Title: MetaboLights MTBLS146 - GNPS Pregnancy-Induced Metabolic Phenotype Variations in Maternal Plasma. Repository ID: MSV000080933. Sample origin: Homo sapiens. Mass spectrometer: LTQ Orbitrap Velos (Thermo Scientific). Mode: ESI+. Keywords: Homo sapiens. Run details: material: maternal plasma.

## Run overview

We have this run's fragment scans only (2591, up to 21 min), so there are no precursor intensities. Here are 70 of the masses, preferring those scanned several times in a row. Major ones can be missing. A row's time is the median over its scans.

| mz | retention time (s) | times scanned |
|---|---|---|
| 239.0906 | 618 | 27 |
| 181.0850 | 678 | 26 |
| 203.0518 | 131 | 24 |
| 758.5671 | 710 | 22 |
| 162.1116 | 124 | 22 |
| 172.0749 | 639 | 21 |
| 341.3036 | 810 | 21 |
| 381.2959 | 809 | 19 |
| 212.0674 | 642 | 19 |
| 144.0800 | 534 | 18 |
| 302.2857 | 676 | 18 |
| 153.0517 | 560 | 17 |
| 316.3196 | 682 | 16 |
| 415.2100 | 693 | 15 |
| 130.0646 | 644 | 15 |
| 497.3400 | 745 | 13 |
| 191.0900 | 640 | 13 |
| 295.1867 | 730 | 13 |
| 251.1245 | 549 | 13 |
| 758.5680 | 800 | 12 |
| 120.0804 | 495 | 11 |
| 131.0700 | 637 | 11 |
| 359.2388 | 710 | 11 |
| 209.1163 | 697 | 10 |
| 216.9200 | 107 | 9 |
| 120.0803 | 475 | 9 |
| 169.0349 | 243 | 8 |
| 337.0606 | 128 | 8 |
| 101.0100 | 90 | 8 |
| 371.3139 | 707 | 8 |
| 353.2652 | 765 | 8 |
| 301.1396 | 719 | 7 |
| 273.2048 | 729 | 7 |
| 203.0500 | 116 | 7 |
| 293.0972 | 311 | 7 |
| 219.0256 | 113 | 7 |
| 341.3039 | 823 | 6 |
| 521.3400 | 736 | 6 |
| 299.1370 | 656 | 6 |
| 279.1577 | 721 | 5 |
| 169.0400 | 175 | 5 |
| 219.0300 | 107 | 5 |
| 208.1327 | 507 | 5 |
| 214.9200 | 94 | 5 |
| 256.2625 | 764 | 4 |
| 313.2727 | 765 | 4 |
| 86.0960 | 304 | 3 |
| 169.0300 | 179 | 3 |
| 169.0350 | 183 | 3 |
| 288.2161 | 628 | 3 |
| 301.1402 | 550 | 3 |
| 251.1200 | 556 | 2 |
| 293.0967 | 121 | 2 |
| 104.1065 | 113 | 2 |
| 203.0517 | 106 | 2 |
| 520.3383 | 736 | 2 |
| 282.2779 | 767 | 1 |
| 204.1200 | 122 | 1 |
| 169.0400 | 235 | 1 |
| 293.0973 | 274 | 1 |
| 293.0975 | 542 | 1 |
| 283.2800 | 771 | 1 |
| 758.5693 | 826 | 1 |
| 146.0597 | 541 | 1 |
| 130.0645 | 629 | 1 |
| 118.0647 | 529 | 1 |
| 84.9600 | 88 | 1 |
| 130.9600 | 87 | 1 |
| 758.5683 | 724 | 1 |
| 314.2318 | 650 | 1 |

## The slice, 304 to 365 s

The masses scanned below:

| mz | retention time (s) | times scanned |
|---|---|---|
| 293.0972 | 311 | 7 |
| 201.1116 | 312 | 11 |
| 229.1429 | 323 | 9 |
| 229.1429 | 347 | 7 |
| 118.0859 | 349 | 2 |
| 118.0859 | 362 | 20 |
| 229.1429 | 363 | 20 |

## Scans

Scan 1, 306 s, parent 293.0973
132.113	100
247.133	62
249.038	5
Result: Tentative composition C10H17N2O8+. Another ion of the same compound would help confirm this. Some main peaks are unassigned, so the spectrum may be mixed.

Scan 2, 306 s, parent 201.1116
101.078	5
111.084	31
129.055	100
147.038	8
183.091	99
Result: Tentative composition C10H17O4+. This scan alone may not settle the call. Some main peaks are unassigned, so the spectrum may be mixed.

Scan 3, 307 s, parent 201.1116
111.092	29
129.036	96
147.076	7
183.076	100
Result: Tentative composition C10H17O4+. This scan alone may not settle the call. Some main peaks are unassigned, so the spectrum may be mixed.

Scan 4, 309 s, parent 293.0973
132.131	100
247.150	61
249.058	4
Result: Tentative composition C10H17N2O8+. Another ion of the same compound would help confirm this. Some main peaks are unassigned, so the spectrum may be mixed.

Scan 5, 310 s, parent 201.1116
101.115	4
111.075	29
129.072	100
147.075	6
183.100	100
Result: Tentative composition C10H17O4+. This scan alone may not settle the call. Some main peaks are unassigned, so the spectrum may be mixed.

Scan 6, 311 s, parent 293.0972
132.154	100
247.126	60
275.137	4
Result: Tentative composition C10H17N2O8+. Another ion of the same compound would help confirm this. Some main peaks are unassigned, so the spectrum may be mixed.

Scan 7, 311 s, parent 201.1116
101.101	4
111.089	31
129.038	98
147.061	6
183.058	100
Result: Tentative composition C10H17O4+. This scan alone may not settle the call. Some main peaks are unassigned, so the spectrum may be mixed.

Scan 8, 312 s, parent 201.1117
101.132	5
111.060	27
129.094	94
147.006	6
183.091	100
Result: Tentative composition C10H17O4+. This scan alone may not settle the call. Some main peaks are unassigned, so the spectrum may be mixed.

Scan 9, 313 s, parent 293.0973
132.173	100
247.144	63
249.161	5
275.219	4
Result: Tentative composition C10H17N2O8+. Another ion of the same compound would help confirm this. Some main peaks are unassigned, so the spectrum may be mixed.

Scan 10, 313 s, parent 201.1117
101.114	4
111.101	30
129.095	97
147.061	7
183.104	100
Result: Tentative composition C10H17O4+. This scan alone may not settle the call.

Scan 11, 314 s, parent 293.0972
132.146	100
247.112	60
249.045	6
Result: Tentative composition C10H17N2O8+. Another ion of the same compound would help confirm this. Some main peaks are unassigned, so the spectrum may be mixed.

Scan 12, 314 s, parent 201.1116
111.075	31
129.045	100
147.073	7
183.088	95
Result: Tentative composition C10H17O4+. This scan alone may not settle the call. Some main peaks are unassigned, so the spectrum may be mixed.

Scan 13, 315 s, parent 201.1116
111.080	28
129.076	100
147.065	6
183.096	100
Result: Tentative composition C10H17O4+. This scan alone may not settle the call. Some main peaks are unassigned, so the spectrum may be mixed.

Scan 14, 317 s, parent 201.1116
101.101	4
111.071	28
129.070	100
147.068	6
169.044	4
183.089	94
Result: Tentative composition C10H17O4+. This scan alone may not settle the call. Some main peaks are unassigned, so the spectrum may be mixed.

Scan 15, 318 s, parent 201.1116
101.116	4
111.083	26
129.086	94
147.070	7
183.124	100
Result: Tentative composition C10H17O4+. This scan alone may not settle the call. Some main peaks are unassigned, so the spectrum may be mixed.

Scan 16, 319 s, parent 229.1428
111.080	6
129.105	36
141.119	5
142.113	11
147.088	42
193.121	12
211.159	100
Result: Tentative composition C12H21O4+. This scan alone may not settle the call. Some main peaks are unassigned, so the spectrum may be mixed.

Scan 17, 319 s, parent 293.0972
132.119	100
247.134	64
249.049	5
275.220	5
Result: Tentative composition C10H17N2O8+. Another ion of the same compound would help confirm this. Some main peaks are unassigned, so the spectrum may be mixed.

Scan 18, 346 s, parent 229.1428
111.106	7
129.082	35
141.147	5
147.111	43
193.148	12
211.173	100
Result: Tentative composition C12H21O4+. This scan alone may not settle the call. Some main peaks are unassigned, so the spectrum may be mixed.

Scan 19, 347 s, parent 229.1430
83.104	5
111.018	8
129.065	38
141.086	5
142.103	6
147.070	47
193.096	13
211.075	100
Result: Tentative composition C12H21O4+. This scan alone may not settle the call. Some main peaks are unassigned, so the spectrum may be mixed.

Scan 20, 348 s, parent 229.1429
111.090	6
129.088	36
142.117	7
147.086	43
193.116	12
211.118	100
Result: Tentative composition C12H21O4+. This scan alone may not settle the call. Some main peaks are unassigned, so the spectrum may be mixed.

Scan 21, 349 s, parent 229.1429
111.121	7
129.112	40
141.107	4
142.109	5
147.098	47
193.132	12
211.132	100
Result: Tentative composition C12H21O4+. This scan alone may not settle the call.
Peaks: m/z 211.132 C12H19O3+ (H2O lost)

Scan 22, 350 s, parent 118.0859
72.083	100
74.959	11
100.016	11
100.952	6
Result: Tentative composition C5H12NO2+.

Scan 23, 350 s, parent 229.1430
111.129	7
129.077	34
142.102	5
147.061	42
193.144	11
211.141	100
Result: The ion is C12H21O4+. This scan alone may not settle the call. Some main peaks are unassigned, so the spectrum may be mixed.

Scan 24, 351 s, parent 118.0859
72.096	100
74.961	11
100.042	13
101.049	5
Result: Tentative composition C5H12NO2+. Some main peaks are unassigned, so the spectrum may be mixed.

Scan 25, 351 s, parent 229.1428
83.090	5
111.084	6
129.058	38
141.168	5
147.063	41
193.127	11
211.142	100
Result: Tentative composition C12H21O4+. This scan alone may not settle the call. Some main peaks are unassigned, so the spectrum may be mixed.

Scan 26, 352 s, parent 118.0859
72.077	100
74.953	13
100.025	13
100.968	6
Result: The ion is C5H12NO2+.

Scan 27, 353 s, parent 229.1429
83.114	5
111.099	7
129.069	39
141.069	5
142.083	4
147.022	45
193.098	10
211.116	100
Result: Tentative composition C12H21O4+. This scan alone may not settle the call. Some main peaks are unassigned, so the spectrum may be mixed.

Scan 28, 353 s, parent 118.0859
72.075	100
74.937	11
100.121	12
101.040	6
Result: Tentative composition C5H12NO2+. Some main peaks are unassigned, so the spectrum may be mixed.

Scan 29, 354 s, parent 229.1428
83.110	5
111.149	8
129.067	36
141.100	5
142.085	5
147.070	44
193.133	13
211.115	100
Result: Tentative composition C12H21O4+. This scan alone may not settle the call. Some main peaks are unassigned, so the spectrum may be mixed.

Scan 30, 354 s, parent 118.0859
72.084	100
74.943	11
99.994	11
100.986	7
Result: Tentative composition C5H12NO2+.

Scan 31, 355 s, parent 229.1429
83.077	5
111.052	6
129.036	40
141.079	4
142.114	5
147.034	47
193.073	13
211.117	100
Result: Tentative composition C12H21O4+. This scan alone may not settle the call. Some main peaks are unassigned, so the spectrum may be mixed.

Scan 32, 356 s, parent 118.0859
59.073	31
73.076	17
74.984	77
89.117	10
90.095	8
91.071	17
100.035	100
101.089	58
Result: Tentative composition C5H12NO2+. This scan alone may not settle the call. Some main peaks are unassigned, so the spectrum may be mixed.

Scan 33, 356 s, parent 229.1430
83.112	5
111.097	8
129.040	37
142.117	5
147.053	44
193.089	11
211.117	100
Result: The ion is C12H21O4+. This scan alone may not settle the call. Some main peaks are unassigned, so the spectrum may be mixed.

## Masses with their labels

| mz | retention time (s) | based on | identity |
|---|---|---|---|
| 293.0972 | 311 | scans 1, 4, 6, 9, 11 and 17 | tentatively C10H17N2O8+ (the spectrum may be mixed) |
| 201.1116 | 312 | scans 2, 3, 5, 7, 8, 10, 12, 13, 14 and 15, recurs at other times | tentatively C10H17O4+ (the spectrum may be mixed) (perhaps background, or a peak's tail) |
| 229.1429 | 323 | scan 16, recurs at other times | tentatively C12H21O4+ (the spectrum may be mixed) (perhaps background, or a peak's tail) |
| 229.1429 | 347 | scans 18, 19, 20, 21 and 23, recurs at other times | tentatively C12H21O4+ (the spectrum may be mixed) (perhaps background, or a peak's tail) |
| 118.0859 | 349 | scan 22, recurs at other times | tentatively C5H12NO2+ (perhaps background, or a peak's tail) |
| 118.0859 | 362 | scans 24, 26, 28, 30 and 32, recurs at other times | tentatively C5H12NO2+ (the spectrum may be mixed) (perhaps background, or a peak's tail) |
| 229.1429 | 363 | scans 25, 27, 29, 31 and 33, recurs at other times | tentatively C12H21O4+ (the spectrum may be mixed) (perhaps background, or a peak's tail) |